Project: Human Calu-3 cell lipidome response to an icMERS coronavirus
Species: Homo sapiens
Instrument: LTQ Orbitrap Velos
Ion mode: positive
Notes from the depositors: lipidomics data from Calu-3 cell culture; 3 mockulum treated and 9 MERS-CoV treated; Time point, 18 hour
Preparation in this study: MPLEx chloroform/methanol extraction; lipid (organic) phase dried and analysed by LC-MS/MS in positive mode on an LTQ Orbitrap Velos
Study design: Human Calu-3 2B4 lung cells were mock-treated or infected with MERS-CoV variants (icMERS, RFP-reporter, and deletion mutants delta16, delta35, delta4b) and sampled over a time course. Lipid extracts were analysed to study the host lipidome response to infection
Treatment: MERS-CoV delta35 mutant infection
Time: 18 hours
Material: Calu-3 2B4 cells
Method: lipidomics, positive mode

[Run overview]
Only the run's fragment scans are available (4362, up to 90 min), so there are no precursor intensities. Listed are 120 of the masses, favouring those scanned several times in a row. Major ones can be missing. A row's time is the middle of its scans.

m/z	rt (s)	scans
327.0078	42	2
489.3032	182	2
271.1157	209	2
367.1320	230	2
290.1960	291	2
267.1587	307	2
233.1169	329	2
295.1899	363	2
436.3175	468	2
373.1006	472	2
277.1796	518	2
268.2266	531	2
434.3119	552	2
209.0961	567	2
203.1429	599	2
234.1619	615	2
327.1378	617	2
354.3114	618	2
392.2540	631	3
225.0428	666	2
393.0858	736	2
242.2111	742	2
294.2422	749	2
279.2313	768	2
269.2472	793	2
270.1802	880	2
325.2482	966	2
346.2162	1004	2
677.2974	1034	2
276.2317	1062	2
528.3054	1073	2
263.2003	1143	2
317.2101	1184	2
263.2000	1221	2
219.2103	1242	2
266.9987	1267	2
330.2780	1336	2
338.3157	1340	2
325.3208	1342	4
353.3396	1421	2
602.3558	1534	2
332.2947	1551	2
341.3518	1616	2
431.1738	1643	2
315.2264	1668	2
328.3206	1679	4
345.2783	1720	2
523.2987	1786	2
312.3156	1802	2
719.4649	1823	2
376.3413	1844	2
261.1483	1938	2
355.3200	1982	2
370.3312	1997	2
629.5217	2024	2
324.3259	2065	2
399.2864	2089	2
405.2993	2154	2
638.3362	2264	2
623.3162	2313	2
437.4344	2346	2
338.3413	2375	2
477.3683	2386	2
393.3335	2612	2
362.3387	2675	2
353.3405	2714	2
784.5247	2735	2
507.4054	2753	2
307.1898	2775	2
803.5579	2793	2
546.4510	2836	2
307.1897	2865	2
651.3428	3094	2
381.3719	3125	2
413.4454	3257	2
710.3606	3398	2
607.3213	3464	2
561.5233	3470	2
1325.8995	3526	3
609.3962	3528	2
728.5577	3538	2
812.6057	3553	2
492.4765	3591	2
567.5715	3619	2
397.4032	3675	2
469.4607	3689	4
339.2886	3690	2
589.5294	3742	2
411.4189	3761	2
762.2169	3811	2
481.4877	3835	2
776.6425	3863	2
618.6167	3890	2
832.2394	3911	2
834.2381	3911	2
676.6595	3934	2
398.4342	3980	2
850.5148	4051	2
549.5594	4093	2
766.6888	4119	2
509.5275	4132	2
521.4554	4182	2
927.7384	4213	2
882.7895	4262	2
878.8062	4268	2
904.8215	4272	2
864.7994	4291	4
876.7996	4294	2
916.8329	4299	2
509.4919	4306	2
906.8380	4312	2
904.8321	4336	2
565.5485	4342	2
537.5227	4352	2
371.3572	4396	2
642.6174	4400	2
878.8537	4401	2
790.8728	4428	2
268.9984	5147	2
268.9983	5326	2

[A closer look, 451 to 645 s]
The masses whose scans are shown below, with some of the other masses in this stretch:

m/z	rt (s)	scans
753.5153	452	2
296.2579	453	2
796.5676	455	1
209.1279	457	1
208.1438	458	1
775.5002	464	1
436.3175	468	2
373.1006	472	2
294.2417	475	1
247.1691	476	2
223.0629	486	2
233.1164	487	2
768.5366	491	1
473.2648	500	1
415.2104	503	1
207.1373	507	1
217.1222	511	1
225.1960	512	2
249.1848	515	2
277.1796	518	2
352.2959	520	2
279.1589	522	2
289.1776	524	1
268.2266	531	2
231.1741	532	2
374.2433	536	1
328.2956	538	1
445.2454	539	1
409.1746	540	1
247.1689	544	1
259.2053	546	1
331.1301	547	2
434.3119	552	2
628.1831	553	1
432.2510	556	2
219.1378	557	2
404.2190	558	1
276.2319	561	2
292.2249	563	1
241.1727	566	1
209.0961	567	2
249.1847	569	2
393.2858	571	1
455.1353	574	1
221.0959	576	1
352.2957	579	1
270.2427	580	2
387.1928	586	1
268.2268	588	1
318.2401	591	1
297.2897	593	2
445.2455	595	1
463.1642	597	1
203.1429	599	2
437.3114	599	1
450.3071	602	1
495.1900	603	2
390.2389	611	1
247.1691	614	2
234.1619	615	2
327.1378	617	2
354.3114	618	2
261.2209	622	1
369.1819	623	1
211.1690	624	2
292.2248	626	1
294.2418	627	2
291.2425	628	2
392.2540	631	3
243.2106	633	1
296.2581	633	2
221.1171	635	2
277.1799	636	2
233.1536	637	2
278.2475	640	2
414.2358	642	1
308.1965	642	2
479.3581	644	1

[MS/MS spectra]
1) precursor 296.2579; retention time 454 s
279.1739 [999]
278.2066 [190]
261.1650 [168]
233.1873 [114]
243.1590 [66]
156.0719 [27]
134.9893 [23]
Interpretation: Composition C18H34NO2+; not identified further. A better scan would help confirm this. Much of the strong signal is not assigned to this ion.

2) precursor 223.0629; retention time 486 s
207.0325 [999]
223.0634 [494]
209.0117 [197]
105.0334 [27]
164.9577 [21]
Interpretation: Reads as siloxane background ion.

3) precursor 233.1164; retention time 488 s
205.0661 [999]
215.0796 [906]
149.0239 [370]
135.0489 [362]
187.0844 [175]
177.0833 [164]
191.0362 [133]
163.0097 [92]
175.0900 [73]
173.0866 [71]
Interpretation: Composition C14H17O3+; not identified further. A better scan would help confirm this. Much of the strong signal is not assigned to this ion.

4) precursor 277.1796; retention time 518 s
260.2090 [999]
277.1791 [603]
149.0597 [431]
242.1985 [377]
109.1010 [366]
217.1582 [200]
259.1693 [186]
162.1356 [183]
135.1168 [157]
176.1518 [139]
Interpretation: Likely formula C17H24O3 ([M+H]+, ion C17H25O3+).
Assigned peaks:
109.1010 C8H13+
135.1168 C10H15+
149.0597 C9H9O2+
217.1582 C15H21O+ loss of C2H4O2
259.1693 C17H23O2+ loss of H2O
277.1791 C17H25O3+ precursor

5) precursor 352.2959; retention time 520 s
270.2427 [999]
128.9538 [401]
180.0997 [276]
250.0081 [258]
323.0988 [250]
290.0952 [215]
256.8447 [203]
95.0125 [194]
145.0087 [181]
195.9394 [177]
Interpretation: Ion formula probably C20H38N3O2+. A better scan would help confirm this.

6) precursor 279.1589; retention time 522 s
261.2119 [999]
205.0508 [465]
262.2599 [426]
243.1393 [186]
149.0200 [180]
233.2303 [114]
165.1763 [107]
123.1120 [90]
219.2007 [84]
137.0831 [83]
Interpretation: Composition C16H23O4+; not identified further. A better scan would help confirm this. Much of the strong signal is not assigned to this ion.

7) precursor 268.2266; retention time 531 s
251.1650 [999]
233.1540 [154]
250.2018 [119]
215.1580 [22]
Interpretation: Composition C16H30NO2+; not identified further. A better scan would help confirm this. Much of the strong signal is not assigned to this ion.

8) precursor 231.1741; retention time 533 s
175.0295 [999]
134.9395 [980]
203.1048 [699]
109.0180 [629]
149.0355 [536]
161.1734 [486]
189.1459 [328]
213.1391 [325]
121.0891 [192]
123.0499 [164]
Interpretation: Composition C16H23O+; not identified further. A better scan would help confirm this. Much of the strong signal is not assigned to this ion.

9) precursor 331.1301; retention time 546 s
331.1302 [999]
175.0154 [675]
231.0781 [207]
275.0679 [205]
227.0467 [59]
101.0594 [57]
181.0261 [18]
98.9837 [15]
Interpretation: Ion formula probably C15H24O6P+.
Assigned peaks:
101.0594 C5H9O2+
175.0154 C6H8O4P+
227.0467 C10H12O4P+
231.0781 C10H16O4P+
275.0679 C11H16O6P+ loss of C4H8
331.1302 C15H24O6P+ precursor
Structure candidates for C15H23O6P [M+H]+, most likely first:
0.15 CCCCOP(=O)(OCC1(CO)COC1)Oc1ccccc1 (in silico)
0.85 other

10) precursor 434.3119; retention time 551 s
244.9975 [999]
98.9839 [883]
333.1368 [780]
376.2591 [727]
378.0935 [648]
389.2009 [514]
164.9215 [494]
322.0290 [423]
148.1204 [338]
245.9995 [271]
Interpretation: Ion formula probably C23H40N5O3+. Another ion of the same compound would help confirm this.

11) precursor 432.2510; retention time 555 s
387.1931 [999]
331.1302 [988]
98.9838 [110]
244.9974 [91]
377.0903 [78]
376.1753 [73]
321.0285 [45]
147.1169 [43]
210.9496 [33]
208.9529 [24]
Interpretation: Neutral losses: C2H7N to 387.1931. Ranked ion formulas (unconfirmed): C21H39NO6P+, score 0.18. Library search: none.

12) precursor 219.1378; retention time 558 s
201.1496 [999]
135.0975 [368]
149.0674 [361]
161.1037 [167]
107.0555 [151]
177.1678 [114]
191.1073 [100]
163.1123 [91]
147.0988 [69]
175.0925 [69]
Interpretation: Composition C14H19O2+; not identified further. A better scan would help confirm this. Much of the strong signal is not assigned to this ion.

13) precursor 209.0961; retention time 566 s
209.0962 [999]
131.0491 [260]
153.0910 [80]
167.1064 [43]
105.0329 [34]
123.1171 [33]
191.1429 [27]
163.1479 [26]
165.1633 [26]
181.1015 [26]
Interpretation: Tentatively Chalcone, O=C(C=Cc1ccccc1)c1ccccc1 (C15H12O, [M+H]+).
Assigned peaks:
105.0329 C7H5O+
131.0491 C9H7O+ loss of C6H6
181.1015 C14H13+ loss of CO
209.0962 C15H13O+ precursor
Structure candidates for C15H12O [M+H]+, most likely first:
0.59 Chalcone, O=C(C=Cc1ccccc1)c1ccccc1
0.41 other

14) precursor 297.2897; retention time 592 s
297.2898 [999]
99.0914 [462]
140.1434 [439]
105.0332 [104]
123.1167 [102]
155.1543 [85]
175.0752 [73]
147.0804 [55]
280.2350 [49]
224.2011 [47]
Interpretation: Likely formula C18H36N2O ([M+H]+, ion C18H37N2O+).
Assigned peaks:
99.0914 C5H11N2+
123.1167 C9H15+
140.1434 C9H18N+
155.1543 C9H19N2+
224.2011 C14H26NO+ loss of C4H11N
297.2898 C18H37N2O+ precursor
Structure candidates for C18H36N2O [M+H]+, most likely first:
0.16 N-(2,2,6,6-tetramethylpiperidin-4-yl)nonanamide, CCCCCCCCC(=O)NC1CC(C)(C)NC(C)(C)C1
0.14 CC1(C)CC(OC2CC(C)(C)NC(C)(C)C2)CC(C)(C)N1
0.10 CC1(C)CCCC(C)(C)N1N1C(C)(C)CC(O)CC1(C)C
0.60 other

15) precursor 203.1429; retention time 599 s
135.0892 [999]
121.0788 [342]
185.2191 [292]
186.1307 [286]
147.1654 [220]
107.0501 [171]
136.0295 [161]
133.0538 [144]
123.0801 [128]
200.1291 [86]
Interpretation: Composition C14H19O+; not identified further. A better scan would help confirm this. Much of the strong signal is not assigned to this ion.

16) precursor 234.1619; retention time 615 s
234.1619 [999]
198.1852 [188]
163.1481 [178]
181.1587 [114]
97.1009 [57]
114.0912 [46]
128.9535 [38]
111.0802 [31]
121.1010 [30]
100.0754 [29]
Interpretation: Tentatively 12-chlorododecanamide, NC(=O)CCCCCCCCCCCCl or a related isomer (C12H24ClNO, [M+H]+).
Assigned peaks:
97.1009 C7H13+
100.0754 C5H10NO+
111.0802 C7H11O+
114.0912 C6H12NO+
121.1010 C9H13+
198.1852 C12H24NO+ loss of HCl
234.1619 C12H25ClNO+ precursor

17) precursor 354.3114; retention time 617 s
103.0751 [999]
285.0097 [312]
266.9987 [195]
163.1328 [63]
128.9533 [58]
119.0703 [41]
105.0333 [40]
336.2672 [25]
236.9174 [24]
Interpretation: By mass alone: 103.0751 C5H11O2+. No formula scored well. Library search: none.

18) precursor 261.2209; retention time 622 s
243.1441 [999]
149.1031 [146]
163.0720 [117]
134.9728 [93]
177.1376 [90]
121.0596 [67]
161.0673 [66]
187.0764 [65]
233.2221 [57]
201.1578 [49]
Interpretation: Ion formula probably C18H29O+. A better scan would help confirm this. Much of the strong signal is not assigned to this ion.

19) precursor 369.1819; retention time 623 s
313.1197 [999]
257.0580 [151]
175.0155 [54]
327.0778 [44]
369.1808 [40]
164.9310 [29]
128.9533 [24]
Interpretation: Neutral losses: C4H8 to 313.1197. Ranked ion formulas (unconfirmed): C19H30O5P+, score 0.67; C24H26NaO2+, score 0.12. If right, neutral C19H29O5P, [M+H]+. Under C19H30O5P+: fragments: 313.1197 C15H22O5P+, 257.0580 C11H14O5P+, 175.0155 C6H8O4P+. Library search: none.

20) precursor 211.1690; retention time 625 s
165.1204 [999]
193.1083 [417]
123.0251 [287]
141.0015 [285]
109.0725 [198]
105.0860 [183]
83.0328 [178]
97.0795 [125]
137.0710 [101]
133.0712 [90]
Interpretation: Ion formula probably C13H23O2+. A better scan would help confirm this. Much of the strong signal is not assigned to this ion.

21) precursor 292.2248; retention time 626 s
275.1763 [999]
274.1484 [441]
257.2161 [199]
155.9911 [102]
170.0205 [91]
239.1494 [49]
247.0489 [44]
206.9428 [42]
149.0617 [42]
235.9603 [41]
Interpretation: Ion formula probably C16H31NNaO2+. Another ion of the same compound would help confirm this.

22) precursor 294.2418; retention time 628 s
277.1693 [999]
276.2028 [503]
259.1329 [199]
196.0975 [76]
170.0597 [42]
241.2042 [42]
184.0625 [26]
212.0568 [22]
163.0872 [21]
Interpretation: Ion formula probably C18H32NO2+. A better scan would help confirm this. Much of the strong signal is not assigned to this ion.

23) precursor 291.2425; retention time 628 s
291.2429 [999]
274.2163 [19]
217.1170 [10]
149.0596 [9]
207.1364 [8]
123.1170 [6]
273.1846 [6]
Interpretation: Ion formula probably C18H31N2O+. A better scan would help confirm this.

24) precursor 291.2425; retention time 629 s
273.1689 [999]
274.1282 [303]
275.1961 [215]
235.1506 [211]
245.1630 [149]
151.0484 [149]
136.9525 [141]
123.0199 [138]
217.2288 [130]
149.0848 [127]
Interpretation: Ion formula probably C18H31N2O+. A better scan would help confirm this.

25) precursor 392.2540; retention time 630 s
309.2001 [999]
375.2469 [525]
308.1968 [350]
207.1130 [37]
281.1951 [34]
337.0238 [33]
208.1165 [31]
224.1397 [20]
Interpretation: Composition C21H34N3O4+; not identified further. A better scan would help confirm this. Much of the strong signal is not assigned to this ion.

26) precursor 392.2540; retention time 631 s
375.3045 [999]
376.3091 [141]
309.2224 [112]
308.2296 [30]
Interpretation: Composition C21H34N3O4+; not identified further. A better scan would help confirm this. Much of the strong signal is not assigned to this ion.

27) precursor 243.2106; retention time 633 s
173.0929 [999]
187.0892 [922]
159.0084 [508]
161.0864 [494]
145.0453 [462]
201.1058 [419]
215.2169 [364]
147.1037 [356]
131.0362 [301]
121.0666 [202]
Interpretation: Composition C18H27+; not identified further. A better scan would help confirm this. Much of the strong signal is not assigned to this ion.

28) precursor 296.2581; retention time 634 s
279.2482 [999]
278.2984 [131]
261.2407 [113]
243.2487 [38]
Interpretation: Ion formula probably C18H34NO2+. Much of the strong signal is not assigned to this ion.

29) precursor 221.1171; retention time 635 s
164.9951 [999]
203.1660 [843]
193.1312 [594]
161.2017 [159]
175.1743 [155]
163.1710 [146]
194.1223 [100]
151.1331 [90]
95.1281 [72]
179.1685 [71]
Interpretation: Composition C13H17O3+; not identified further. A better scan would help confirm this. Much of the strong signal is not assigned to this ion.

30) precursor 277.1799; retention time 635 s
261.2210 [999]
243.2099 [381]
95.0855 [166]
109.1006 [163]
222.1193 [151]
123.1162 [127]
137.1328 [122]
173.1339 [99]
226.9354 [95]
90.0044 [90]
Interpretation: Composition C17H25O3+; not identified further. A better scan would help confirm this. Much of the strong signal is not assigned to this ion.

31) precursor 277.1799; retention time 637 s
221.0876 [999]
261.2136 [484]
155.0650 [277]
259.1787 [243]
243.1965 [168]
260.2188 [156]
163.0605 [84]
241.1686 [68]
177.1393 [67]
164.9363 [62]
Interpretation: Ion formula probably C17H25O3+. A better scan would help confirm this. Much of the strong signal is not assigned to this ion.

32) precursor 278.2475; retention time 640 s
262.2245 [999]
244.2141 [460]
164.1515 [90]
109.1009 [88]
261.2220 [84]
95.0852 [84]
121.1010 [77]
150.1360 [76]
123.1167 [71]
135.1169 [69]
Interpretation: Composition C18H32NO+; not identified further. A better scan would help confirm this. Much of the strong signal is not assigned to this ion.

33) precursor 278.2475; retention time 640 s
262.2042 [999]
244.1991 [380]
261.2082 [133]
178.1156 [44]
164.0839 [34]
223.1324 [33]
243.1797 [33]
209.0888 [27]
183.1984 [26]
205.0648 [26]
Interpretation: Composition C18H32NO+; not identified further. A better scan would help confirm this. Much of the strong signal is not assigned to this ion.

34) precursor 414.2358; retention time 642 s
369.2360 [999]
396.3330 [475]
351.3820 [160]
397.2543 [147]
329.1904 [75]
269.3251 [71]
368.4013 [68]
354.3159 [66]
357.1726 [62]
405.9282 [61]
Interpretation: Composition C21H33N3NaO4+; not identified further. Another ion of the same compound would help confirm this.

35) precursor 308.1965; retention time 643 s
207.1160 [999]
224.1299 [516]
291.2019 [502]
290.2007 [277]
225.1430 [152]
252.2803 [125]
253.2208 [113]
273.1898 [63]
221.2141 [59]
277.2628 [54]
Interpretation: Composition C16H26N3O3+; not identified further. A better scan would help confirm this. Much of the strong signal is not assigned to this ion.

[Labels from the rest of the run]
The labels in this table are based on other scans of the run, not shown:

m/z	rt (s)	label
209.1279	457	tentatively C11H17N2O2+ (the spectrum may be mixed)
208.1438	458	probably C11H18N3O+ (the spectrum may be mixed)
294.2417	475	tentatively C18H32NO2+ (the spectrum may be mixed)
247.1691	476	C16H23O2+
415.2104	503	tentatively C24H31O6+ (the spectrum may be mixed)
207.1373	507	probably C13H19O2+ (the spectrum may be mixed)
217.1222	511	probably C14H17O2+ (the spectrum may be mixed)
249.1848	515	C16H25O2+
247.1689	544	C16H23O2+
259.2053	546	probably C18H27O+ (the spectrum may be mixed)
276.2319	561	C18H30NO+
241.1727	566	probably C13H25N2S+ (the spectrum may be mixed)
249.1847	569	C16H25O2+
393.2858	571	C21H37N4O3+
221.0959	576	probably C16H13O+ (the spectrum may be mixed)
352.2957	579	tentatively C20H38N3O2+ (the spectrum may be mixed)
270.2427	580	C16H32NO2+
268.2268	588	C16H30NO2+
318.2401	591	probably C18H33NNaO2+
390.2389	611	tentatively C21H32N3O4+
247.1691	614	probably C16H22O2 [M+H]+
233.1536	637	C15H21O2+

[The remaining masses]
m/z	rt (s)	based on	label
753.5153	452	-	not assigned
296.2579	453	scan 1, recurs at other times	probably C18H34NO2+ (the spectrum may be mixed) (perhaps background, or a peak's tail)
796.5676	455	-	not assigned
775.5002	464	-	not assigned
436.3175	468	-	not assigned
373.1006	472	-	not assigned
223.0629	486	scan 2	probably a siloxane background ion
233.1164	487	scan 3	probably C14H17O3+ (the spectrum may be mixed)
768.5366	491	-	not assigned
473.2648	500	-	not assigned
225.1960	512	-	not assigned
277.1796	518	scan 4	probably C17H24O3 [M+H]+
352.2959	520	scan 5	tentatively C20H38N3O2+
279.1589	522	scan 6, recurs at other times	probably C16H23O4+ (the spectrum may be mixed) (perhaps background, or a peak's tail)
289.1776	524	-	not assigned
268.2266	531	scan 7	probably C16H30NO2+ (the spectrum may be mixed)
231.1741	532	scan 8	probably C16H23O+ (the spectrum may be mixed)
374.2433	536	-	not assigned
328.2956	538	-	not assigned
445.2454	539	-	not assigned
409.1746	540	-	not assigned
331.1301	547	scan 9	tentatively C15H24O6P+
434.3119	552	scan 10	tentatively C23H40N5O3+
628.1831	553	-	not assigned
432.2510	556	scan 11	not assigned
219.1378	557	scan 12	probably C14H19O2+ (the spectrum may be mixed)
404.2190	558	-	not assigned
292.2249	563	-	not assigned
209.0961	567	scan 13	tentatively Chalcone, C15H12O [M+H]+
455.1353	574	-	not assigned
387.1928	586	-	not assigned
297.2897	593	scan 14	probably C18H36N2O [M+H]+
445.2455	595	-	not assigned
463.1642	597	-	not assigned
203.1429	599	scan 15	probably C14H19O+ (the spectrum may be mixed)
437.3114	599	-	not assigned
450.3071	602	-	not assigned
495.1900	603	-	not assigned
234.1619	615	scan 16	tentatively 12-chlorododecanamide or an isomer, C12H24ClNO [M+H]+
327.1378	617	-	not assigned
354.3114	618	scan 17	not assigned
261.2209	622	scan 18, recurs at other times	tentatively C18H29O+ (the spectrum may be mixed) (perhaps background, or a peak's tail)
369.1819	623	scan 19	not assigned
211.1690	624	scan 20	tentatively C13H23O2+ (the spectrum may be mixed)
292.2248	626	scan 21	tentatively C16H31NNaO2+
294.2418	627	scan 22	tentatively C18H32NO2+ (the spectrum may be mixed)
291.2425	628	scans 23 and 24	tentatively C18H31N2O+
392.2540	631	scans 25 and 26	probably C21H34N3O4+ (the spectrum may be mixed)
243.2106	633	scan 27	probably C18H27+ (the spectrum may be mixed)
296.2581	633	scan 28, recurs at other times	tentatively C18H34NO2+ (the spectrum may be mixed) (perhaps background, or a peak's tail)
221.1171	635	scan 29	probably C13H17O3+ (the spectrum may be mixed)
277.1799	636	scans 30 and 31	probably C17H25O3+ (the spectrum may be mixed)
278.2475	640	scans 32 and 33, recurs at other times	probably C18H32NO+ (the spectrum may be mixed) (perhaps background, or a peak's tail)
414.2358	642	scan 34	probably C21H33N3NaO4+
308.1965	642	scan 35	probably C16H26N3O3+ (the spectrum may be mixed)
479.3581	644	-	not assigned